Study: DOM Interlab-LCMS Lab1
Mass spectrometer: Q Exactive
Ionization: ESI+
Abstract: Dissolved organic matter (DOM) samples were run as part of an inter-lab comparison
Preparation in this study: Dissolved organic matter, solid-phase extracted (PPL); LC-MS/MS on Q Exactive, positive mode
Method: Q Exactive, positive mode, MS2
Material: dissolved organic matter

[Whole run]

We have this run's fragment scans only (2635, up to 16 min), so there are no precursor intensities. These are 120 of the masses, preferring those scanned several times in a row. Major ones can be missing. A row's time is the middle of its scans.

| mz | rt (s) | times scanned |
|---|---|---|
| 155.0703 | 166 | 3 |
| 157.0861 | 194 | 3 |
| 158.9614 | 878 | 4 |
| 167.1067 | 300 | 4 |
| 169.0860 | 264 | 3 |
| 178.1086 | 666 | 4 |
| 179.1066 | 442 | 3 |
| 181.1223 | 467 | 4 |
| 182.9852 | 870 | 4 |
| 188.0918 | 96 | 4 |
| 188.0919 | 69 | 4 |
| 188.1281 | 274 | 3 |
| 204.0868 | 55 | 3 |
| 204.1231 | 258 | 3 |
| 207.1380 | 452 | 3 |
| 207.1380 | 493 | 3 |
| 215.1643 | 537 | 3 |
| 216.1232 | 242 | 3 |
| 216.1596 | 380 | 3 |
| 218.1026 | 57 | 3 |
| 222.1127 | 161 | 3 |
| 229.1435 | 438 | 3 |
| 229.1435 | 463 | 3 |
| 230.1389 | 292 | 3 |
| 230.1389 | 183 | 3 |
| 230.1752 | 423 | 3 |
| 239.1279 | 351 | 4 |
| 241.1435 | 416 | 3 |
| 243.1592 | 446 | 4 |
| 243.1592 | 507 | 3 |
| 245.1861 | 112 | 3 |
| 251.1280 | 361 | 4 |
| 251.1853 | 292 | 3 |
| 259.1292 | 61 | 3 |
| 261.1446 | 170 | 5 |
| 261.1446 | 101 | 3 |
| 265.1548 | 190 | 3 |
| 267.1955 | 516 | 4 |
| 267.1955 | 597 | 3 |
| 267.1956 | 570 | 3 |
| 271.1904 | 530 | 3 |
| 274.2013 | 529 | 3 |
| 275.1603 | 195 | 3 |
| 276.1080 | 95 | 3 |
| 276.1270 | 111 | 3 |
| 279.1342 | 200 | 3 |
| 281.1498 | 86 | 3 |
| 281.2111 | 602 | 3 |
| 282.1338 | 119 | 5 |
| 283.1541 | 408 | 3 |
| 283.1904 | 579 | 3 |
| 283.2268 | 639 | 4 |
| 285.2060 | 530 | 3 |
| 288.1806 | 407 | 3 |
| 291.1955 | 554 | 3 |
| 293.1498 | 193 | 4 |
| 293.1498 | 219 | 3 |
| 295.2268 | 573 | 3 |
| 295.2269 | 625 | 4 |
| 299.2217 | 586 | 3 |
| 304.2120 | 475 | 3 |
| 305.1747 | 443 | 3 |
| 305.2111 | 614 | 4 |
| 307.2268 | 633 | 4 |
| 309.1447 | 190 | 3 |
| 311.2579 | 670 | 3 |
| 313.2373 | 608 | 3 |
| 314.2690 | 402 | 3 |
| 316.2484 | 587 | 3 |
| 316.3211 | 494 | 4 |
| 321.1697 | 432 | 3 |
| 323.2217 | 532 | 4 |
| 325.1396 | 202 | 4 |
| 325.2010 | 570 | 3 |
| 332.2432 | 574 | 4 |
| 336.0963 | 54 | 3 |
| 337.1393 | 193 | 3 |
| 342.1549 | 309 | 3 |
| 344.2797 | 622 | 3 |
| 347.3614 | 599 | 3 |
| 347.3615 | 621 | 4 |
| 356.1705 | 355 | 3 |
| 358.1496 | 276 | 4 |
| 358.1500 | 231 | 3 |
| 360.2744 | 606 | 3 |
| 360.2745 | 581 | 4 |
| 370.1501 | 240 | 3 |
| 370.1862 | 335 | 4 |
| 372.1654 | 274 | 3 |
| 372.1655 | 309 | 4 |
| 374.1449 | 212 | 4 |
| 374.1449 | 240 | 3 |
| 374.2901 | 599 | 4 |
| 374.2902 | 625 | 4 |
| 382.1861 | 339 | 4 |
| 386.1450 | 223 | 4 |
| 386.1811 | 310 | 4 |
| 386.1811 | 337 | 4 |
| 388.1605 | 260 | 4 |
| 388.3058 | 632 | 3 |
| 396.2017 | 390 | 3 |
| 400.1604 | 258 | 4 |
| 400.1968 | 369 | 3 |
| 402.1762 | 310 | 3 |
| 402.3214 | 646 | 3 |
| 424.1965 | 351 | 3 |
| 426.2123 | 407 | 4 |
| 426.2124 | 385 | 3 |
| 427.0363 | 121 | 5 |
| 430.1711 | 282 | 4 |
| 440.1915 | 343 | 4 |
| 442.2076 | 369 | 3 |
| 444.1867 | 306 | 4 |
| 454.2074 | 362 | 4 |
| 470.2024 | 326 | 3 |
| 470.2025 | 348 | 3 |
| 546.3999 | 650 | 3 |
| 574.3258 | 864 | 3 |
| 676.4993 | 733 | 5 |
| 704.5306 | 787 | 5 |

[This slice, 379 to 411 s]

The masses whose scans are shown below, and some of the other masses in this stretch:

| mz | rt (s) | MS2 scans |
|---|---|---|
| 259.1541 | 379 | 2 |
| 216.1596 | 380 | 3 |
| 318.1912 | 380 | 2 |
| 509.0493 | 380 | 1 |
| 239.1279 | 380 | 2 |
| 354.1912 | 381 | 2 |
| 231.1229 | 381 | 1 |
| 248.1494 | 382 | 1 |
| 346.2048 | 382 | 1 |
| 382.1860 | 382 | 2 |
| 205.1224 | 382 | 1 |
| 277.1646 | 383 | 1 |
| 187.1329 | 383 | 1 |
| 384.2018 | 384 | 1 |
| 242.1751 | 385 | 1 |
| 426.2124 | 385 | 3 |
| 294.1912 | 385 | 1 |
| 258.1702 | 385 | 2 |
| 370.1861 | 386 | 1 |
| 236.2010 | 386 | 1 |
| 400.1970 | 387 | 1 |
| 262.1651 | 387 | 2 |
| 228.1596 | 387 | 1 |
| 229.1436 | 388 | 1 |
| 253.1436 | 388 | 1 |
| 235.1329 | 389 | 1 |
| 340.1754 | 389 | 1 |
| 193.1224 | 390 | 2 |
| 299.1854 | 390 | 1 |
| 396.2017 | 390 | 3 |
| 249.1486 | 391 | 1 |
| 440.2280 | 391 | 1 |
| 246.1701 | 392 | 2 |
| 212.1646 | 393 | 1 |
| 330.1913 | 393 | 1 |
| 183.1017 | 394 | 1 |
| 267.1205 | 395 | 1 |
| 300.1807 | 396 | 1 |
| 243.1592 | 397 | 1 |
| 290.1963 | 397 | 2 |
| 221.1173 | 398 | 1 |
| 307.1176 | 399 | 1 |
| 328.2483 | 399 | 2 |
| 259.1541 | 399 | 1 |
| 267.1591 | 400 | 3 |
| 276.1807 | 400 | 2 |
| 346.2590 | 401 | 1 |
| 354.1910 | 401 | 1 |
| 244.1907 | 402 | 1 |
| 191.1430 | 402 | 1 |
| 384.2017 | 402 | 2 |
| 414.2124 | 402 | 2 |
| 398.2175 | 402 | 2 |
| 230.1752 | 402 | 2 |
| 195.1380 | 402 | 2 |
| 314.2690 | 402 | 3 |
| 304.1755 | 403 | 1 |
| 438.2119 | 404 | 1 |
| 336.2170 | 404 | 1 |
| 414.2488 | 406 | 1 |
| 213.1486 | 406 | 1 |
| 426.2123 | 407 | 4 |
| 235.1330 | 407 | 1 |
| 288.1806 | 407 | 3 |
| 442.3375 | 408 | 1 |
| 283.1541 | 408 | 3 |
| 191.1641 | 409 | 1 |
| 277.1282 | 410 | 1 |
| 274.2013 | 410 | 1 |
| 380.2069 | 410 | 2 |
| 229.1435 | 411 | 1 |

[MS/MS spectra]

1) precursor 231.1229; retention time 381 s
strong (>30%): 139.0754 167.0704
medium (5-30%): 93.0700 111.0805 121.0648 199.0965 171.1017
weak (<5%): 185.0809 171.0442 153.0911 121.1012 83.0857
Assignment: Likely formula C11H18O5 ([M+H]+, ion C11H19O5+).
Possible structures for C11H18O5 [M+H]+ (probability):
  dimethyl 4-oxononanedioate, COC(=O)CCCCC(=O)CCC(=O)OC 18%
  none of these 82%
Peak formulas, by exact mass:
  199.0965 C10H15O4+
  185.0809 C9H13O4+
  171.1017 C9H15O3+
  167.0704 C9H11O3+
  139.0754 C8H11O2+
  121.0648 C8H9O+
  111.0805 C7H11O+
  93.0700 C7H9+

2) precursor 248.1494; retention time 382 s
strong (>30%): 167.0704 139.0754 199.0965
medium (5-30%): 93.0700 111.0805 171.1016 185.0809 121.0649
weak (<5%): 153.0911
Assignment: Appears at about the same time as scan 1, and together they fit one molecule, C11H18O5, as [M+H]+ there and [M+NH4]+ here. The ion is then C11H22NO5+.
Peak formulas, by exact mass:
  199.0965 C10H15O4+
  185.0809 C9H13O4+
  171.1016 C9H15O3+
  167.0704 C9H11O3+
  139.0754 C8H11O2+
  121.0649 C8H9O+
  111.0805 C7H11O+
  93.0700 C7H9+

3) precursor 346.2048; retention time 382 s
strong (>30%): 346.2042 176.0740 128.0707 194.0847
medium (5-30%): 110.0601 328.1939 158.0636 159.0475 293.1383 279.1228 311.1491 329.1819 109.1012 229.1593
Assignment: Tentative composition C17H32NO4S+.
Peak formulas, by exact mass:
  346.2042 C17H32NO4S+ precursor
  328.1939 C17H30NO3S+
  229.1593 C16H21O+
  194.0847 C7H16NO3S+
  176.0740 C7H14NO2S+
  159.0475 C7H11O2S+
  158.0636 C7H12NOS+
  128.0707 C6H10NO2+
  110.0601 C6H8NO+
  109.1012 C8H13+

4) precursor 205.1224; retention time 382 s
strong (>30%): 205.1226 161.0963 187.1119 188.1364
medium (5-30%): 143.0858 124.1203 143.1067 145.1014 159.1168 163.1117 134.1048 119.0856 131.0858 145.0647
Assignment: Ion formula C13H17O2+; adduct and structure open.
Peak formulas, by exact mass:
  205.1226 C13H17O2+ precursor
  187.1119 C13H15O+
  163.1117 C11H15O+
  161.0963 C11H13O+
  159.1168 C12H15+
  145.1014 C11H13+
  145.0647 C10H9O+
  143.0858 C11H11+
  131.0858 C10H11+
  119.0856 C9H11+

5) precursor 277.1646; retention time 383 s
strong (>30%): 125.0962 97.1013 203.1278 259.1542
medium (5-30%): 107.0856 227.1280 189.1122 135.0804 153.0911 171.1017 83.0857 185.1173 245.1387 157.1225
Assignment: Likely formula C13H24O6 ([M+H]+, ion C13H25O6+).
Possible structures for C13H24O6 [M+H]+ (probability):
  9-O-(2,3-dihydroxypropyl) 1-O-methyl nonanedioate, COC(=O)CCCCCCCC(=O)OCC(O)CO (in silico) 14%
  none of these 86%
Peak formulas, by exact mass:
  259.1542 C13H23O5+
  245.1387 C12H21O5+
  227.1280 C12H19O4+
  203.1278 C10H19O4+
  189.1122 C9H17O4+
  185.1173 C10H17O3+
  171.1017 C9H15O3+
  157.1225 C9H17O2+
  135.0804 C9H11O+
  125.0962 C8H13O+
  107.0856 C8H11+
  97.1013 C7H13+
  83.0857 C6H11+

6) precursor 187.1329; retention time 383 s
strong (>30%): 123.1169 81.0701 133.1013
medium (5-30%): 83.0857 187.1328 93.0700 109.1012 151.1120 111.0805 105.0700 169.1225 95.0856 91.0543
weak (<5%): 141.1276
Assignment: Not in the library, but it fragments like 3-hydroxy-8-undecenoic acid (CCC=CCCCCC(O)CC(=O)O) offset by -14.0157 = -CH2. Likely C10H18O3, observed as [M+H]+. The scaffold is a hypothesis.
Peak formulas, by exact mass:
  187.1328 C10H19O3+ precursor
  169.1225 C10H17O2+
  151.1120 C10H15O+
  141.1276 C9H17O+
  133.1013 C10H13+
  123.1169 C9H15+
  109.1012 C8H13+
  105.0700 C8H9+
  95.0856 C7H11+
  93.0700 C7H9+
  91.0543 C7H7+
  83.0857 C6H11+
  81.0701 C6H9+

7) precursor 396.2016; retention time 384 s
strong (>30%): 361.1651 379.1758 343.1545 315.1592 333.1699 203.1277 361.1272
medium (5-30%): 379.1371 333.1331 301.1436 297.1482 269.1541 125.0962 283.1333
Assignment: Likely formula C20H26O7 ([M+NH4]+, ion C20H30NO7+).
Peak formulas, by exact mass:
  379.1758 C20H27O7+
  361.1651 C20H25O6+
  343.1545 C20H23O5+
  333.1699 C19H25O5+
  333.1331 C18H21O6+
  315.1592 C19H23O4+
  301.1436 C18H21O4+
  297.1482 C19H21O3+
  283.1333 C18H19O3+
  269.1541 C18H21O2+
  203.1277 C10H19O4+
  125.0962 C8H13O+

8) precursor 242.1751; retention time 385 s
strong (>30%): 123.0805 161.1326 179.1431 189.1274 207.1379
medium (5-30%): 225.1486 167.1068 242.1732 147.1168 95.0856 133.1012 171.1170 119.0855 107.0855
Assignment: Ion formula C13H24NO3+; adduct and structure open.
Peak formulas, by exact mass:
  242.1732 C13H24NO3+ precursor
  225.1486 C13H21O3+
  207.1379 C13H19O2+
  189.1274 C13H17O+
  179.1431 C12H19O+
  171.1170 C13H15+
  167.1068 C10H15O2+
  161.1326 C12H17+
  147.1168 C11H15+
  133.1012 C10H13+
  123.0805 C8H11O+
  119.0855 C9H11+
  107.0855 C8H11+
  95.0856 C7H11+

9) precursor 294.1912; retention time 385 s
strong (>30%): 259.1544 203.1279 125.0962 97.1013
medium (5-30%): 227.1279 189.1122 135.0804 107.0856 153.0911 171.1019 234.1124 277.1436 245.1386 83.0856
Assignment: Comes out with scan 5, and together they fit one molecule, C13H24O6, as [M+H]+ there and [M+NH4]+ here. That would make the ion C13H28NO6+.
Possible structures for C13H24O6 [M+NH4]+ (probability):
  9-O-(2,3-dihydroxypropyl) 1-O-methyl nonanedioate, COC(=O)CCCCCCCC(=O)OCC(O)CO (in silico) 9%
  COC(=O)CCCCCCCC(=O)OC(CO)CO (in silico) 3%
  none of these 88%
Peak formulas, by exact mass:
  259.1544 C13H23O5+
  245.1386 C12H21O5+
  227.1279 C12H19O4+
  203.1279 C10H19O4+
  189.1122 C9H17O4+
  153.0911 C9H13O2+
  135.0804 C9H11O+
  125.0962 C8H13O+
  107.0856 C8H11+
  97.1013 C7H13+
  83.0856 C6H11+

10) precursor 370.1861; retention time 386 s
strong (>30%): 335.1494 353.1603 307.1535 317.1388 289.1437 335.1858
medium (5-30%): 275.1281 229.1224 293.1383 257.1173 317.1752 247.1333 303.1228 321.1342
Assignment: Likely formula C18H24O7 ([M+NH4]+, ion C18H28NO7+).
Peak formulas, by exact mass:
  353.1603 C18H25O7+
  335.1494 C18H23O6+
  321.1342 C17H21O6+
  317.1388 C18H21O5+
  307.1535 C17H23O5+
  303.1228 C17H19O5+
  293.1383 C16H21O5+
  289.1437 C17H21O4+
  275.1281 C16H19O4+
  257.1173 C16H17O3+
  247.1333 C15H19O3+
  229.1224 C15H17O2+

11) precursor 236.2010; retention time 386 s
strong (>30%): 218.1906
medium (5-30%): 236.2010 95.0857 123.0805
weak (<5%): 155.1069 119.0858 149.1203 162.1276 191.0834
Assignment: Likely formula C15H25NO ([M+H]+, ion C15H26NO+).
Peak formulas, by exact mass:
  236.2010 C15H26NO+ precursor
  218.1906 C15H24N+
  123.0805 C8H11O+
  95.0857 C7H11+

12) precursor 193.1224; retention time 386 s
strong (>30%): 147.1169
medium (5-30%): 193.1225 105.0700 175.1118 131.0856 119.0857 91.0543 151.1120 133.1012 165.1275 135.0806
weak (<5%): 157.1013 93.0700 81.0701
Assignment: Ion formula C12H17O2+; adduct and structure open. May be an in-source fragment.
Peak formulas, by exact mass:
  193.1225 C12H17O2+ precursor
  175.1118 C12H15O+
  165.1275 C11H17O+
  157.1013 C12H13+
  151.1120 C10H15O+
  147.1169 C11H15+
  135.0806 C9H11O+
  133.1012 C10H13+
  131.0856 C10H11+
  119.0857 C9H11+
  105.0700 C8H9+
  93.0700 C7H9+
  91.0543 C7H7+
  81.0701 C6H9+

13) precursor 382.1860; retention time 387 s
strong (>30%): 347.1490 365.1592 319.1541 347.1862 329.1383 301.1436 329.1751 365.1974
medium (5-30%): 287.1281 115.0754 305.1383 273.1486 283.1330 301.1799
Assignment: Likely formula C19H24O7 ([M+NH4]+, ion C19H28NO7+).
Peak formulas, by exact mass:
  365.1592 C19H25O7+
  347.1490 C19H23O6+
  329.1383 C19H21O5+
  319.1541 C18H23O5+
  305.1383 C17H21O5+
  301.1436 C18H21O4+
  287.1281 C17H19O4+
  283.1330 C18H19O3+
  273.1486 C17H21O3+
  115.0754 C6H11O2+

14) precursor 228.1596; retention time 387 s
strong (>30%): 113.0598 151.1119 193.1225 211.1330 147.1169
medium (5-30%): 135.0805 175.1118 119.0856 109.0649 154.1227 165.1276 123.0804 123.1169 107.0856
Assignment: Ion formula C12H22NO3+; adduct and structure open.
Peak formulas, by exact mass:
  211.1330 C12H19O3+
  193.1225 C12H17O2+
  175.1118 C12H15O+
  165.1276 C11H17O+
  154.1227 C9H16NO+
  151.1119 C10H15O+
  147.1169 C11H15+
  135.0805 C9H11O+
  123.1169 C9H15+
  123.0804 C8H11O+
  119.0856 C9H11+
  113.0598 C6H9O2+
  109.0649 C7H9O+
  107.0856 C8H11+

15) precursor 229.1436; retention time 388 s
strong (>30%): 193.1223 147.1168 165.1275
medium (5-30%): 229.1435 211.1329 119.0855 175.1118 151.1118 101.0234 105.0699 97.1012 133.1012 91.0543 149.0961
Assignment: Ion formula C12H21O4+; adduct and structure open.
Peak formulas, by exact mass:
  229.1435 C12H21O4+ precursor
  211.1329 C12H19O3+
  193.1223 C12H17O2+
  175.1118 C12H15O+
  165.1275 C11H17O+
  151.1118 C10H15O+
  149.0961 C10H13O+
  147.1168 C11H15+
  133.1012 C10H13+
  119.0855 C9H11+
  105.0699 C8H9+
  101.0234 C4H5O3+
  97.1012 C7H13+
  91.0543 C7H7+

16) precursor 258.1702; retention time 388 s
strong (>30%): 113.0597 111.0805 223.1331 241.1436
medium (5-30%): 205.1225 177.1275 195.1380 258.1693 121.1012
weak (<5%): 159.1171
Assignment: Ion formula C13H24NO4+; adduct and structure open.
Peak formulas, by exact mass:
  258.1693 C13H24NO4+ precursor
  241.1436 C13H21O4+
  223.1331 C13H19O3+
  205.1225 C13H17O2+
  195.1380 C12H19O2+
  177.1275 C12H17O+
  113.0597 C6H9O2+
  111.0805 C7H11O+

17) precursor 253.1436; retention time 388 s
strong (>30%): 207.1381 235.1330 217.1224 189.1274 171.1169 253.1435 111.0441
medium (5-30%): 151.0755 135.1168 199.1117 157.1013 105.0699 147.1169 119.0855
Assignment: Ion formula C14H21O4+; adduct and structure open.
Peak formulas, by exact mass:
  253.1435 C14H21O4+ precursor
  235.1330 C14H19O3+
  217.1224 C14H17O2+
  207.1381 C13H19O2+
  199.1117 C14H15O+
  189.1274 C13H17O+
  171.1169 C13H15+
  157.1013 C12H13+
  151.0755 C9H11O2+
  147.1169 C11H15+
  135.1168 C10H15+
  119.0855 C9H11+
  111.0441 C6H7O2+
  105.0699 C8H9+

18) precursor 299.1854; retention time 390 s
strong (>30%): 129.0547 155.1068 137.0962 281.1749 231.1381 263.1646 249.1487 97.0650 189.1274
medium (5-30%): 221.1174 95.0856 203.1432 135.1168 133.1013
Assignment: Ion formula C16H27O5+; adduct and structure open.
Peak formulas, by exact mass:
  281.1749 C16H25O4+
  263.1646 C16H23O3+
  249.1487 C15H21O3+
  231.1381 C15H19O2+
  221.1174 C13H17O3+
  203.1432 C14H19O+
  189.1274 C13H17O+
  155.1068 C9H15O2+
  137.0962 C9H13O+
  135.1168 C10H15+
  133.1013 C10H13+
  129.0547 C6H9O3+
  97.0650 C6H9O+
  95.0856 C7H11+

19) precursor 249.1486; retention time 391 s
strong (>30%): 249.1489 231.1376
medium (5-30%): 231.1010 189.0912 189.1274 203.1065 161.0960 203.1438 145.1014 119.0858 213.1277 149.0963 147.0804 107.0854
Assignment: Ion formula C15H21O3+; adduct and structure open.
Peak formulas, by exact mass:
  249.1489 C15H21O3+ precursor
  231.1376 C15H19O2+
  213.1277 C15H17O+
  203.1438 C14H19O+
  203.1065 C13H15O2+
  189.1274 C13H17O+
  189.0912 C12H13O2+
  161.0960 C11H13O+
  149.0963 C10H13O+
  147.0804 C10H11O+
  145.1014 C11H13+
  119.0858 C9H11+
  107.0854 C8H11+

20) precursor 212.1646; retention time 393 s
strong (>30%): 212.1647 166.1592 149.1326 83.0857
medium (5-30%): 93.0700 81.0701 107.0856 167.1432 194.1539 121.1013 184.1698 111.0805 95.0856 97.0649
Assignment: Ion formula C12H22NO2+; adduct and structure open.
Peak formulas, by exact mass:
  212.1647 C12H22NO2+ precursor
  194.1539 C12H20NO+
  184.1698 C11H22NO+
  167.1432 C11H19O+
  166.1592 C11H20N+
  149.1326 C11H17+
  111.0805 C7H11O+
  107.0856 C8H11+
  97.0649 C6H9O+
  95.0856 C7H11+
  93.0700 C7H9+
  83.0857 C6H11+
  81.0701 C6H9+

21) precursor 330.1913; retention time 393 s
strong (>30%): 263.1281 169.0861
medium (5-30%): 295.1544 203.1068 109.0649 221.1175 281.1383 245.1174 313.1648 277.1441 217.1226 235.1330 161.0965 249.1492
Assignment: Likely formula C16H24O6 ([M+NH4]+, ion C16H28NO6+).
Peak formulas, by exact mass:
  313.1648 C16H25O6+
  295.1544 C16H23O5+
  281.1383 C15H21O5+
  277.1441 C16H21O4+
  263.1281 C15H19O4+
  249.1492 C15H21O3+
  245.1174 C15H17O3+
  235.1330 C14H19O3+
  221.1175 C13H17O3+
  217.1226 C14H17O2+
  203.1068 C13H15O2+
  169.0861 C9H13O3+
  161.0965 C11H13O+
  109.0649 C7H9O+

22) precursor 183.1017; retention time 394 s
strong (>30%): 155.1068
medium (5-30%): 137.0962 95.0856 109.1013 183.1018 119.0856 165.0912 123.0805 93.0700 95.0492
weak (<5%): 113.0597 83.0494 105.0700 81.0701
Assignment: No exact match. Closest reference: Safranal, CC1=C(C=O)C(C)(C)CC=C1 ([M+H]+ 151.1117), shifted by +31.9898 (+O2). So [M+H]+ of C10H14O3. Likely change: two more oxygens. Treat the relationship as a lead only.
Peak formulas, by exact mass:
  183.1018 C10H15O3+ precursor
  165.0912 C10H13O2+
  155.1068 C9H15O2+
  123.0805 C8H11O+
  113.0597 C6H9O2+
  109.1013 C8H13+
  105.0700 C8H9+
  95.0856 C7H11+
  93.0700 C7H9+
  81.0701 C6H9+

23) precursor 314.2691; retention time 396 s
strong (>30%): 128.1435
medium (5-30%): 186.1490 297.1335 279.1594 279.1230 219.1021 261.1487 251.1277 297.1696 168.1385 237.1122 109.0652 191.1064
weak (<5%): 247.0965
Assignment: Ion formula C18H36NO3+; adduct and structure open.
Peak formulas, by exact mass:
  186.1490 C10H20NO2+
  168.1385 C10H18NO+
  128.1435 C8H18N+
  109.0652 C7H9O+

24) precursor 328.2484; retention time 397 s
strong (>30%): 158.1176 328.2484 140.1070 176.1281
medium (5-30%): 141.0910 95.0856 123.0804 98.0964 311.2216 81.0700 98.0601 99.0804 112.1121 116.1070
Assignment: [M+H]+ of C18H33NO4; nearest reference CC(C)CC1NC(=O)CCCCCCCC(C)OC(=O)CC1O, or a close isomer.
Peak formulas, by exact mass:
  328.2484 C18H34NO4+ precursor
  176.1281 C8H18NO3+
  158.1176 C8H16NO2+
  140.1070 C8H14NO+
  123.0804 C8H11O+
  116.1070 C6H14NO+
  112.1121 C7H14N+

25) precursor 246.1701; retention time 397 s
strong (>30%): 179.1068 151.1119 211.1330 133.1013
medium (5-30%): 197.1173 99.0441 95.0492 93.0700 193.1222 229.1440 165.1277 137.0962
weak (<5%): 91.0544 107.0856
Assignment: Ion formula C12H24NO4+; adduct and structure open.
Peak formulas, by exact mass:
  229.1440 C12H21O4+
  211.1330 C12H19O3+
  197.1173 C11H17O3+
  193.1222 C12H17O2+
  179.1068 C11H15O2+
  165.1277 C11H17O+
  151.1119 C10H15O+
  137.0962 C9H13O+
  133.1013 C10H13+
  107.0856 C8H11+
  99.0441 C5H7O2+
  95.0492 C6H7O+
  93.0700 C7H9+
  91.0544 C7H7+

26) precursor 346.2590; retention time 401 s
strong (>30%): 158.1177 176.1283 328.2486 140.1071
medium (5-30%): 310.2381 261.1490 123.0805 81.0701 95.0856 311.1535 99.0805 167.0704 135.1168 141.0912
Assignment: Likely formula C18H35NO5 ([M+H]+, ion C18H36NO5+).
Peak formulas, by exact mass:
  328.2486 C18H34NO4+
  310.2381 C18H32NO3+
  176.1283 C8H18NO3+
  167.0704 C9H11O3+
  158.1177 C8H16NO2+
  141.0912 C8H13O2+
  140.1071 C8H14NO+
  135.1168 C10H15+
  123.0805 C8H11O+
  99.0805 C6H11O+
  95.0856 C7H11+
  81.0701 C6H9+

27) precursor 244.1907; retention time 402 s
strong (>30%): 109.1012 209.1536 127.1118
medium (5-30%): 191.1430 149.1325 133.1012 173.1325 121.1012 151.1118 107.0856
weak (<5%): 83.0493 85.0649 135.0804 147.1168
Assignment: Ion formula C13H26NO3+; adduct and structure open.
Peak formulas, by exact mass:
  209.1536 C13H21O2+
  191.1430 C13H19O+
  173.1325 C13H17+
  151.1118 C10H15O+
  149.1325 C11H17+
  133.1012 C10H13+
  127.1118 C8H15O+
  109.1012 C8H13+
  107.0856 C8H11+

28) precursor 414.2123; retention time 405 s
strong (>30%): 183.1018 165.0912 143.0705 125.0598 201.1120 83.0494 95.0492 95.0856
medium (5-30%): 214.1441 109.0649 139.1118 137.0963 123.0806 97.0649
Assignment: Ion formula C20H32NO8+; adduct and structure open.
Peak formulas, by exact mass:
  214.1441 C11H20NO3+
  201.1120 C10H17O4+
  183.1018 C10H15O3+
  165.0912 C10H13O2+
  143.0705 C7H11O3+
  139.1118 C9H15O+
  137.0963 C9H13O+
  125.0598 C7H9O2+
  123.0806 C8H11O+
  109.0649 C7H9O+
  97.0649 C6H9O+
  95.0856 C7H11+
  95.0492 C6H7O+
  83.0494 C5H7O+

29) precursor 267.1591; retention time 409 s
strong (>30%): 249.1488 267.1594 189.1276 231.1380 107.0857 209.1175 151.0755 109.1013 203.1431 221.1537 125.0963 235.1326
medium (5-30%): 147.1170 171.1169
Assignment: Ion formula C15H23O4+; adduct and structure open.
Peak formulas, by exact mass:
  267.1594 C15H23O4+ precursor
  249.1488 C15H21O3+
  235.1326 C14H19O3+
  231.1380 C15H19O2+
  221.1537 C14H21O2+
  209.1175 C12H17O3+
  203.1431 C14H19O+
  189.1276 C13H17O+
  171.1169 C13H15+
  151.0755 C9H11O2+
  147.1170 C11H15+
  125.0963 C8H13O+
  109.1013 C8H13+
  107.0857 C8H11+

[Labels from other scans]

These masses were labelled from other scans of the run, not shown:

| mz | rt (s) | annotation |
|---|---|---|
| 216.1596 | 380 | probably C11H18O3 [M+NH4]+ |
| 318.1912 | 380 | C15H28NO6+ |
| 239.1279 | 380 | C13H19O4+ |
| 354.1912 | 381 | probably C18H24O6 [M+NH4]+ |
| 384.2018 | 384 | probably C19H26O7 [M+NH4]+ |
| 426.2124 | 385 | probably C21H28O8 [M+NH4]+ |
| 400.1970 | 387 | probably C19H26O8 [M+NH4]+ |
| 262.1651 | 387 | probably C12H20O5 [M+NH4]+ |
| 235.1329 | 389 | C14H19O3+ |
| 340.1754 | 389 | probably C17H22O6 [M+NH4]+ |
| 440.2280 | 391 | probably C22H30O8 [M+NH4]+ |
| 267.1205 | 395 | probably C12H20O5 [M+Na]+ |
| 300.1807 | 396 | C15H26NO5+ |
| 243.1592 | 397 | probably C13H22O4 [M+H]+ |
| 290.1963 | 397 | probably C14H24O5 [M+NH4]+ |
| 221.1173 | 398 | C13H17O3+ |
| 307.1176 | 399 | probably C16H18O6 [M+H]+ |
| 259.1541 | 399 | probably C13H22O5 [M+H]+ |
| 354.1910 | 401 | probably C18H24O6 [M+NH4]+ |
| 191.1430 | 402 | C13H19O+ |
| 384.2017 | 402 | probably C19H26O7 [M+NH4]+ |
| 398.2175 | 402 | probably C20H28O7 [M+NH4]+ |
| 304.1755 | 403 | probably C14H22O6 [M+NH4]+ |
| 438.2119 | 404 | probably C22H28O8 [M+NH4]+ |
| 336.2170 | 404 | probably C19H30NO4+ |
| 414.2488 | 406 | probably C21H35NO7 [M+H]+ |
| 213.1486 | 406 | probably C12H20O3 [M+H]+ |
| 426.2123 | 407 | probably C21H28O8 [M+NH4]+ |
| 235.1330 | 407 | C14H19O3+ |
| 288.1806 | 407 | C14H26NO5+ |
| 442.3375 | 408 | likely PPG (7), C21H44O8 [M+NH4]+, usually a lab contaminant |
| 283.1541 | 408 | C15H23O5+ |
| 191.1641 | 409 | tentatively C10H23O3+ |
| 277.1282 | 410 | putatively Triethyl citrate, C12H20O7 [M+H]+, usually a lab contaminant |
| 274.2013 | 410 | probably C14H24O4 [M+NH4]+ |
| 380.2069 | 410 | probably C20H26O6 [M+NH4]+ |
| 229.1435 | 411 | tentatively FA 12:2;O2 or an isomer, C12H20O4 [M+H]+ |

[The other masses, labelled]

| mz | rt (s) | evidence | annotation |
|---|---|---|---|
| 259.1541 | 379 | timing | probably [M+H-H2O]+ of the molecule that gives 277.1646 (C13H24O6) |
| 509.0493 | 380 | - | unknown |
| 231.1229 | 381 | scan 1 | probably C11H18O5 [M+H]+ |
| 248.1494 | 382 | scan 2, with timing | probably [M+NH4]+ of the molecule that gives 231.1229 (C11H18O5) |
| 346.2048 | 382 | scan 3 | tentatively C17H32NO4S+ |
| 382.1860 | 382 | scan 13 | probably C19H24O7 [M+NH4]+ |
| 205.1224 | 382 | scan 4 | C13H17O2+ |
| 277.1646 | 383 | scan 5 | probably C13H24O6 [M+H]+ |
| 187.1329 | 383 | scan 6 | probably C10H18O3 [M+H]+ |
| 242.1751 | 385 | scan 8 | C13H24NO3+ |
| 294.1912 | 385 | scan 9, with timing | probably [M+NH4]+ of the molecule that gives 277.1646 (C13H24O6) |
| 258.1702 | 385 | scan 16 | C13H24NO4+ |
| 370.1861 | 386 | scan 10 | probably C18H24O7 [M+NH4]+ |
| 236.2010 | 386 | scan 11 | probably C15H25NO [M+H]+ |
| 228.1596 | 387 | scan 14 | C12H22NO3+ |
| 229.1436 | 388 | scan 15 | C12H21O4+ |
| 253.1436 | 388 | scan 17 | C14H21O4+ |
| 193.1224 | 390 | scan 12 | C12H17O2+ |
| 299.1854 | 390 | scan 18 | C16H27O5+ |
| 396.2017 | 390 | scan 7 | probably C20H26O7 [M+NH4]+ |
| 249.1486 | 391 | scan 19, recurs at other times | C15H21O3+ (perhaps background, or a peak's tail) |
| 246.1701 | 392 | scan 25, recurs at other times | C12H24NO4+ (perhaps background, or a peak's tail) |
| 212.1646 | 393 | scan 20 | C12H22NO2+ |
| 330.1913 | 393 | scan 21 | probably C16H24O6 [M+NH4]+ |
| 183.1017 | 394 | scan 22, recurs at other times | probably C10H14O3 [M+H]+ (perhaps background, or a peak's tail) |
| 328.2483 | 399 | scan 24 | tentatively CC(C)CC1NC(=O)CCCCCCCC(C)OC(=O)CC1O or an isomer, C18H33NO4 [M+H]+ |
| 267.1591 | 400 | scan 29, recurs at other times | C15H23O4+ (perhaps background, or a peak's tail) |
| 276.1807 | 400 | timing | probably [M+NH4]+ of the molecule that gives 259.1541 (C13H22O5) |
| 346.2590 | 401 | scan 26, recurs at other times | probably C18H35NO5 [M+H]+ (perhaps background, or a peak's tail) |
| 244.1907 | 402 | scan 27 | C13H26NO3+ |
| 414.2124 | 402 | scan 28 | C20H32NO8+ |
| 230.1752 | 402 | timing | probably [M+NH4]+ of the molecule that gives 213.1486 (C12H20O3) |
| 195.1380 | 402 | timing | probably [M+H-H2O]+ of the molecule that gives 213.1486 (C12H20O3) |
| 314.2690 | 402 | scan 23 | C18H36NO3+ |

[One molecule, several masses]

- At 381 s, 2 masses probably come from one molecule, C11H18O5: 231.1229 [M+H]+ and 248.1494 [M+NH4]+.
- At 383 s, 3 masses probably come from one molecule, C13H24O6: 277.1646 [M+H]+, 294.1912 [M+NH4]+ and 259.1541 [M+H-H2O]+.
- At 399 s, 2 masses probably come from one molecule, C13H22O5: 259.1541 [M+H]+ and 276.1807 [M+NH4]+.
- At 406 s, 3 masses probably come from one molecule, C12H20O3: 213.1486 [M+H]+, 230.1752 [M+NH4]+ and 195.1380 [M+H-H2O]+.